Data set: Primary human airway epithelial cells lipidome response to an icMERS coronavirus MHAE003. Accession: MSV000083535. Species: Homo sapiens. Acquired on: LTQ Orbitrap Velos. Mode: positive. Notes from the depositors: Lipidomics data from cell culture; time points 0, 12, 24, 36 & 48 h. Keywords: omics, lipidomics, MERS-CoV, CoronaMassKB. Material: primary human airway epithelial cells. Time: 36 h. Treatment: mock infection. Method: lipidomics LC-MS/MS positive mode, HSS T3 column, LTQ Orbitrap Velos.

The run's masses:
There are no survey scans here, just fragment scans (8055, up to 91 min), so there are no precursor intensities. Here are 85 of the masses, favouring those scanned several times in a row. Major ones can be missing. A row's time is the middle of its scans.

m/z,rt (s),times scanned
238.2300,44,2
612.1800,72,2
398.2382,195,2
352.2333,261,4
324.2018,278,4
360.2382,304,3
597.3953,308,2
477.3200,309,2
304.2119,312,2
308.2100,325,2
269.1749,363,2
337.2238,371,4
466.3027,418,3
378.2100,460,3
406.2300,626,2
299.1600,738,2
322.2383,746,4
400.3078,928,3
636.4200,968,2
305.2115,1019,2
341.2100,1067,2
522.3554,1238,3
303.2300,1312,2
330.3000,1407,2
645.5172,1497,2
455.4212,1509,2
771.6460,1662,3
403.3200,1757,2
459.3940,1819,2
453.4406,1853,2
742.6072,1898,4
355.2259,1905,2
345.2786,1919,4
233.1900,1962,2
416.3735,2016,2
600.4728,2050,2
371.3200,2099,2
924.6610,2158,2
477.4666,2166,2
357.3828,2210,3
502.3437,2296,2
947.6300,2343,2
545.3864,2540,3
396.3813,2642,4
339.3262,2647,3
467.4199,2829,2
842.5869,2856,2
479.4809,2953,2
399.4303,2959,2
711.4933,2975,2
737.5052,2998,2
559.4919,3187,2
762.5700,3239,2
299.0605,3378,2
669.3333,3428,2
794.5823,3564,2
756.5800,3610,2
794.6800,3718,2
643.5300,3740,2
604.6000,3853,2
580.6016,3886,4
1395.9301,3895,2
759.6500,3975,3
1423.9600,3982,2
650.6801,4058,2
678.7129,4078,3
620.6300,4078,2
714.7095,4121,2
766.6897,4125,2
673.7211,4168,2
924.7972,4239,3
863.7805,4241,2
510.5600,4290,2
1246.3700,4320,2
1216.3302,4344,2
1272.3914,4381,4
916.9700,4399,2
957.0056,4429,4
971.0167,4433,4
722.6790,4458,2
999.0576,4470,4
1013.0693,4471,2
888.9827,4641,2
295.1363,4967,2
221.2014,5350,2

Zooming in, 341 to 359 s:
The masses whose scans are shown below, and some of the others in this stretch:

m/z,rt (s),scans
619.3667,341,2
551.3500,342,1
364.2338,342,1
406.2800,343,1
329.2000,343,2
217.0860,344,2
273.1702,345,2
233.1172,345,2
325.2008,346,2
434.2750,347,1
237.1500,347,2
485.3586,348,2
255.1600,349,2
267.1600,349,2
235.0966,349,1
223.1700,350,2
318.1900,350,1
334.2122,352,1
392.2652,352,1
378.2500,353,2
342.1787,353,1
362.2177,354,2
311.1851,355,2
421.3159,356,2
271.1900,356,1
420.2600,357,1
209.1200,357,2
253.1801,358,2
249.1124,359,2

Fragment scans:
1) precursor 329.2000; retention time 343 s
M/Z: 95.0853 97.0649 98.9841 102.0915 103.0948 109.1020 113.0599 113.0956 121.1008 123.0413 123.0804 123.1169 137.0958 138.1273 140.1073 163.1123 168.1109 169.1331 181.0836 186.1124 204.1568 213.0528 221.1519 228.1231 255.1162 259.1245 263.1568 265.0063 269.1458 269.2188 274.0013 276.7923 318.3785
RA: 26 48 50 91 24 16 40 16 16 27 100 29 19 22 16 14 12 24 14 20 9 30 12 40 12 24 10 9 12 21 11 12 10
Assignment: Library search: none. Formula: undetermined. By mass alone: 163.1123 C11H15O+, 138.1273 C9H16N+, 123.1169 C9H15+, 121.1008 C9H13+, 109.1020 C8H13+, 95.0853 C7H11+.

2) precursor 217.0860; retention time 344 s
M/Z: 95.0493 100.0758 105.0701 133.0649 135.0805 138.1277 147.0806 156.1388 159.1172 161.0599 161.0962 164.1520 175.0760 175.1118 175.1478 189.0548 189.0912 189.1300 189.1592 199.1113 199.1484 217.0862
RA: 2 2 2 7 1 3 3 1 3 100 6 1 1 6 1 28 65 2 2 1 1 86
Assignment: Composition C13H13O3+; not identified further. Confidence 1.00.
Annotated peaks: 217.0862 C13H13O3+ precursor; 189.0912 C12H13O2+ (loss of CO); 189.0548 C11H9O3+ (loss of C2H4); 161.0962 C11H13O+ (loss of C2O2); 161.0599 C10H9O2+ (loss of C3H4O); 133.0649 C9H9O+ (loss of C4H4O2)

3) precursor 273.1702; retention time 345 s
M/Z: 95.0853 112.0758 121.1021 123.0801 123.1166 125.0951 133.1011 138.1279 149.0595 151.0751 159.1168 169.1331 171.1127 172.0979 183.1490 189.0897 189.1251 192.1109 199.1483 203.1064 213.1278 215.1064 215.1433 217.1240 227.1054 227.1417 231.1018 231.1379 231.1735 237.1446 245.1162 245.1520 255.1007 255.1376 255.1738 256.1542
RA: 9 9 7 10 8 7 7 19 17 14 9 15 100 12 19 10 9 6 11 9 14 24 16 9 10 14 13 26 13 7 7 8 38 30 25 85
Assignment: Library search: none. Formula: undetermined. By mass alone: 138.1279 C9H16N+, 123.1166 C9H15+, 121.1021 C9H13+, 95.0853 C7H11+.

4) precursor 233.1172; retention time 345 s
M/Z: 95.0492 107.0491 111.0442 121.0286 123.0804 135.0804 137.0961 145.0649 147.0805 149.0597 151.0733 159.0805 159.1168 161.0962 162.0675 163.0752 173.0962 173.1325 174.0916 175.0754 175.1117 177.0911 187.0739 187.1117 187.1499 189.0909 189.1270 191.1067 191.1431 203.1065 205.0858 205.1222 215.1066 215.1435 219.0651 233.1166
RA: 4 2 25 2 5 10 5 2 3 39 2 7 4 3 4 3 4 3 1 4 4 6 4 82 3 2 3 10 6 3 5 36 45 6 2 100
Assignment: Likely formula C14H16O3 ([M+H]+, ion C14H17O3+). Confidence 0.70.
Annotated peaks: 233.1166 C14H17O3+ precursor; 215.1066 C14H15O2+ (loss of H2O); 205.1222 C13H17O2+ (loss of CO); 205.0858 C12H13O3+ (loss of C2H4); 191.1067 C12H15O2+ (loss of C2H2O); 187.1117 C13H15O+ (loss of CH2O2); 187.0739 C12H11O2+ (loss of C2H6O); 177.0911 C11H13O2+ (loss of C3H4O); 175.1117 C12H15O+ (loss of C2H2O2); 175.0754 C11H11O2+ (loss of C3H6O); 173.0962 C12H13O+ (loss of C2H4O2); 159.1168 C12H15+ (loss of C2H2O3); 159.0805 C11H11O+ (loss of C3H6O2); 149.0597 C9H9O2+ (loss of C5H8O); 137.0961 C9H13O+ (loss of C5H4O2); 135.0804 C9H11O+ (loss of C5H6O2); 123.0804 C8H11O+; 111.0442 C6H7O2+; 95.0492 C6H7O+

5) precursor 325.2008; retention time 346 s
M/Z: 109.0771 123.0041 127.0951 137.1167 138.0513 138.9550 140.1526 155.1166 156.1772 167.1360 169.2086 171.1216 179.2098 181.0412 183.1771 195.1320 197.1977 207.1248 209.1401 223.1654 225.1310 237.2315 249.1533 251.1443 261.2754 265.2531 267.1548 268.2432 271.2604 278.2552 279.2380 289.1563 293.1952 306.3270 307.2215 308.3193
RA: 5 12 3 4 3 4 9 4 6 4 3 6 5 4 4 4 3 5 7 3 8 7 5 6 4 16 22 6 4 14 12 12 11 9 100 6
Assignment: Composition C18H29O5+; not identified further. This scan alone may not settle the call. Some main peaks are unassigned, so the spectrum may be mixed.

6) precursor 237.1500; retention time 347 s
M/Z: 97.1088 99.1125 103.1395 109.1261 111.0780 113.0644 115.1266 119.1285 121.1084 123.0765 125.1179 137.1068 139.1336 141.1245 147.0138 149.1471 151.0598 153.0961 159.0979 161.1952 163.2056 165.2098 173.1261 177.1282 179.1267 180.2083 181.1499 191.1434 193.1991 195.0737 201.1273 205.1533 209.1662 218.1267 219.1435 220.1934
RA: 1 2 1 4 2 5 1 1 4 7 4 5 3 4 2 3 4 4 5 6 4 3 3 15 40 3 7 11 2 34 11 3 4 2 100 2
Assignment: Ion formula probably C14H21O3+. This scan alone may not settle the call. Some main peaks are unassigned, so the spectrum may be mixed.

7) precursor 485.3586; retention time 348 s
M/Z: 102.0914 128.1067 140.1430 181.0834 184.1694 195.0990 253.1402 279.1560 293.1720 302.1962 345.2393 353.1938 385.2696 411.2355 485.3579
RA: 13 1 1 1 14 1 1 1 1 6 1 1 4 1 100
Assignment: Likely formula C26H48N2O6 ([M+H]+, ion C26H49N2O6+). Confidence 0.98. Likely class: Piperidines.
Annotated peaks: 485.3579 C26H49N2O6+ precursor; 385.2696 C20H37N2O5+; 345.2393 C17H33N2O5+; 302.1962 C15H28NO5+; 293.1720 C12H25N2O6+; 279.1560 C11H23N2O6+; 253.1402 C9H21N2O6+; 184.1694 C11H22NO+; 140.1430 C9H18N+; 128.1067 C7H14NO+; 102.0914 C5H12NO+
Chance of each structure for C26H48N2O6 [M+H]+: CC1(C)CC(OC(=O)CCC(=O)OC2CC(C)(C)N(CCO)C(C)(C)C2)CC(C)(C)N1CCO, p=0.49; CCON1C(C)(C)CC(OC(=O)CCC(=O)OC2CC(C)(C)N(OCC)C(C)(C)C2)CC1(C)C, p=0.05; something else, p=0.46

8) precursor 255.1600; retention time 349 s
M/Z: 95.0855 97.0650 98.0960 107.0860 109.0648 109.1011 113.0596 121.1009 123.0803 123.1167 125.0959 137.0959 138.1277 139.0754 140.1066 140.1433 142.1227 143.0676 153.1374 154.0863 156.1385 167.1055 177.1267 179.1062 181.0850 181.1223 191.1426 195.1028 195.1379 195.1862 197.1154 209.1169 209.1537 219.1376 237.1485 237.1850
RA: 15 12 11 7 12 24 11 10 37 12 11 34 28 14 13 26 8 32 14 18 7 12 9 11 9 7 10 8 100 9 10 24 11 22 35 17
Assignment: Ion formula probably C14H23O4+. Confidence 0.57.
Annotated peaks: 237.1485 C14H21O3+ (loss of H2O); 219.1376 C14H19O2+ (loss of 2 H2O); 209.1537 C13H21O2+ (loss of CH2O2); 209.1169 C12H17O3+ (loss of C2H6O); 195.1379 C12H19O2+ (loss of C2H4O2); 195.1028 C11H15O3+ (loss of C3H8O); 191.1426 C13H19O+ (loss of CH2O2 + H2O); 181.1223 C11H17O2+ (loss of C3H6O2); 181.0850 C10H13O3+ (loss of C4H10O); 179.1062 C11H15O2+ (loss of C3H8O2); 177.1267 C12H17O+ (loss of C2H6O3); 167.1055 C10H15O2+ (loss of C4H8O2); 139.0754 C8H11O2+; 137.0959 C9H13O+; 125.0959 C8H13O+; 123.1167 C9H15+; 123.0803 C8H11O+; 121.1009 C9H13+; 113.0596 C6H9O2+; 109.1011 C8H13+; 109.0648 C7H9O+; 107.0860 C8H11+; 97.0650 C6H9O+; 95.0855 C7H11+

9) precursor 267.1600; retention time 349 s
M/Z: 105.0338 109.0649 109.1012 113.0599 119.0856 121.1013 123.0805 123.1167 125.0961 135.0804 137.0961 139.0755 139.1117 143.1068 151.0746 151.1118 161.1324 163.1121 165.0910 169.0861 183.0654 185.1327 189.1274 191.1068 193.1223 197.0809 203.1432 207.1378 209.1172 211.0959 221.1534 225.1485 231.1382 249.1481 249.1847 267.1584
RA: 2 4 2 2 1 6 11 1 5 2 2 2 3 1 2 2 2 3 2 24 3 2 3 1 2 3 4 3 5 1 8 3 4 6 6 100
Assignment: Likely formula C15H22O4 ([M+H]+, ion C15H23O4+). Confidence 0.87.
Annotated peaks: 267.1584 C15H23O4+ precursor; 249.1481 C15H21O3+ (loss of H2O); 231.1382 C15H19O2+ (loss of 2 H2O); 225.1485 C13H21O3+ (loss of C2H2O); 221.1534 C14H21O2+ (loss of CH2O2); 211.0959 C11H15O4+ (loss of C4H8); 209.1172 C12H17O3+ (loss of C3H6O); 207.1378 C13H19O2+ (loss of C2H4O2); 203.1432 C14H19O+ (loss of CH2O2 + H2O); 197.0809 C10H13O4+ (loss of C5H10); 193.1223 C12H17O2+ (loss of C3H6O2); 191.1068 C12H15O2+ (loss of C3H8O2); 189.1274 C13H17O+ (loss of C2H6O3); 185.1327 C14H17+; 183.0654 C9H11O4+ (loss of C6H12); 169.0861 C9H13O3+ (loss of C6H10O); 165.0910 C10H13O2+; 163.1121 C11H15O+; 161.1324 C12H17+; 151.1118 C10H15O+; 151.0746 C9H11O2+; 143.1068 C8H15O2+; 139.1117 C9H15O+; 139.0755 C8H11O2+; 137.0961 C9H13O+; 135.0804 C9H11O+; 125.0961 C8H13O+; 123.1167 C9H15+; 123.0805 C8H11O+; 121.1013 C9H13+; 119.0856 C9H11+; 113.0599 C6H9O2+; 109.1012 C8H13+; 109.0649 C7H9O+; 105.0338 C7H5O+

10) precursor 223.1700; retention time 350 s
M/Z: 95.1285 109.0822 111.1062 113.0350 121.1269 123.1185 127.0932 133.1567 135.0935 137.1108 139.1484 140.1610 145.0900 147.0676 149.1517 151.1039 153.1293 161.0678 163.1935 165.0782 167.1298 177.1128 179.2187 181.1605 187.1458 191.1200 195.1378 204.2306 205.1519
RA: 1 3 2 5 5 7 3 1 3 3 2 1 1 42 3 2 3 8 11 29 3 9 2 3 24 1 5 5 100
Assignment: Ion formula probably C14H23O2+. This scan alone may not settle the call. Some main peaks are unassigned, so the spectrum may be mixed.

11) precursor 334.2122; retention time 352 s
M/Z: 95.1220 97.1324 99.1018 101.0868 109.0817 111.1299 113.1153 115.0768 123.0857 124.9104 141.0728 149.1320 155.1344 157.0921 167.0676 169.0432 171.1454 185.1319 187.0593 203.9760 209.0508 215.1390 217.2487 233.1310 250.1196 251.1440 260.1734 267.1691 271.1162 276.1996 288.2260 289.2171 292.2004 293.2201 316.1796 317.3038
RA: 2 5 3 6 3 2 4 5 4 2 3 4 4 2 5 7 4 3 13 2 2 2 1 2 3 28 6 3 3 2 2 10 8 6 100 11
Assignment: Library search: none. Tentative formulas, best first: C18H28N3O3+ 0.11.

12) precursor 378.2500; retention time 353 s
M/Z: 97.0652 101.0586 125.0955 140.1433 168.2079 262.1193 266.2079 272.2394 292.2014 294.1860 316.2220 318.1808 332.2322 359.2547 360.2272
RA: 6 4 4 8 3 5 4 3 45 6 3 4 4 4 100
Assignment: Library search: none. Formula: undetermined. By mass alone: 140.1433 C9H18N+, 97.0652 C6H9O+.

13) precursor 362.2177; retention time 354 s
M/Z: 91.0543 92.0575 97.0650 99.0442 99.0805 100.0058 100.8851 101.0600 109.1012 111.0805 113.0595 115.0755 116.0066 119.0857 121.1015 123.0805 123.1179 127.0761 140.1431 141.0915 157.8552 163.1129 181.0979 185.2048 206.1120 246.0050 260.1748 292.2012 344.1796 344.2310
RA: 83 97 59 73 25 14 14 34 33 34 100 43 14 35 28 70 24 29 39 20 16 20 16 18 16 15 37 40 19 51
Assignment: Ion formula probably C17H32NO7+. This scan alone may not settle the call. Confidence 0.70.
Annotated peaks: 141.0915 C8H13O2+; 127.0761 C7H11O2+; 123.1179 C9H15+; 123.0805 C8H11O+; 121.1015 C9H13+; 119.0857 C9H11+; 115.0755 C6H11O2+; 113.0595 C6H9O2+; 111.0805 C7H11O+; 109.1012 C8H13+; 101.0600 C5H9O2+; 99.0805 C6H11O+; 99.0442 C5H7O2+; 97.0650 C6H9O+; 91.0543 C7H7+

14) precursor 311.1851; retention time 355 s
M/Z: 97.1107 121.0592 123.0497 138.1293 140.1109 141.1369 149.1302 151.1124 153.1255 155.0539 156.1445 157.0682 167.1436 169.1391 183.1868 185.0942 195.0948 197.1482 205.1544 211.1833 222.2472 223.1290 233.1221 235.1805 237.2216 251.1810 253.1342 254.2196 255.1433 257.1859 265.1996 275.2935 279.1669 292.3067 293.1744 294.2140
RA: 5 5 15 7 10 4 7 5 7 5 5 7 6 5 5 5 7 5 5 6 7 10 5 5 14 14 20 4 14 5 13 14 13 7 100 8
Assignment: Ion formula probably C17H27O5+. This scan alone may not settle the call. Some main peaks are unassigned, so the spectrum may be mixed.

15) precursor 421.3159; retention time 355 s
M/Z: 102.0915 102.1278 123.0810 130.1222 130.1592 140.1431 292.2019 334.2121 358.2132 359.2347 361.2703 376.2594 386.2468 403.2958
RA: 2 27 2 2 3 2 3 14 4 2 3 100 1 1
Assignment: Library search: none. Tentative formulas, best first: C23H41N4O3+ 0.42. Mass differences fit C2H7N to 376.2594. By mass alone: 102.1278 C6H16N+.

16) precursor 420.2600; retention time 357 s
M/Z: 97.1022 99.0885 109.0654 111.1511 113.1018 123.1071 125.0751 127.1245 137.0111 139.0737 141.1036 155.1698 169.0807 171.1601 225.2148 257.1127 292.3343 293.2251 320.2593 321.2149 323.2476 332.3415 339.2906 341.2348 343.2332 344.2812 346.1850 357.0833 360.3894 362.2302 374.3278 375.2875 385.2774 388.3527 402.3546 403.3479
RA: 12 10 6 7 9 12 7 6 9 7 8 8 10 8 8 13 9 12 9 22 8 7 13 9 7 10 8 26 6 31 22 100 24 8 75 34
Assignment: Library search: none. Formula: undetermined. By mass alone: 109.0654 C7H9O+, 97.1022 C7H13+.

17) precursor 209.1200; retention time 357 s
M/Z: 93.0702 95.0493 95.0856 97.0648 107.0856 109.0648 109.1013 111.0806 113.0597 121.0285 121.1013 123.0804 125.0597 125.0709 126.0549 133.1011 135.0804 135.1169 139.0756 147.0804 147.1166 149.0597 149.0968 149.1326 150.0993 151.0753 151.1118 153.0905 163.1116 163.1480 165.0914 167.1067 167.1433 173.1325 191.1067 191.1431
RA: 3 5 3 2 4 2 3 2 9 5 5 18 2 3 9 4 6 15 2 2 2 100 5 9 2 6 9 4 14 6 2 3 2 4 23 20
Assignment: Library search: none. Formula: undetermined.

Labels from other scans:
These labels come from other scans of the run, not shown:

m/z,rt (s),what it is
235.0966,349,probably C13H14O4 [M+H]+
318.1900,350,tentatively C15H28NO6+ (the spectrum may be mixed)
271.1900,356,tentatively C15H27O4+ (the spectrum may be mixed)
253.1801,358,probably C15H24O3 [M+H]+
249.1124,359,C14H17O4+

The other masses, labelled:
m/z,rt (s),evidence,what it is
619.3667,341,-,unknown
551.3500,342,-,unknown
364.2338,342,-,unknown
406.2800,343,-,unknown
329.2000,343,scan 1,unknown
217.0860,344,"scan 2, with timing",probably [M+H-H2O]+ of the molecule that gives 235.0966 (C13H14O4)
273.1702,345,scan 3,unknown
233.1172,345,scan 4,probably C14H16O3 [M+H]+
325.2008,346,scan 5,probably C18H29O5+ (the spectrum may be mixed)
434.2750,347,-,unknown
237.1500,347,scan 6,tentatively C14H21O3+ (the spectrum may be mixed)
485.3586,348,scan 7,probably C26H48N2O6 [M+H]+
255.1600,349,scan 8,tentatively C14H23O4+
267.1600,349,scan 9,probably C15H22O4 [M+H]+
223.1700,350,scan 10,tentatively C14H23O2+ (the spectrum may be mixed)
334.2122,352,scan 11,unknown
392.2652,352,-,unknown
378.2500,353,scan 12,unknown
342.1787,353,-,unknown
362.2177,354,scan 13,tentatively C17H32NO7+
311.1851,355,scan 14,tentatively C17H27O5+ (the spectrum may be mixed)
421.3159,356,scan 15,unknown
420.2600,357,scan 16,unknown
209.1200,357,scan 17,unknown

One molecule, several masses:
- At 349 s, 2 masses probably come from one molecule, C13H14O4: 235.0966 [M+H]+ and 217.0860 [M+H-H2O]+.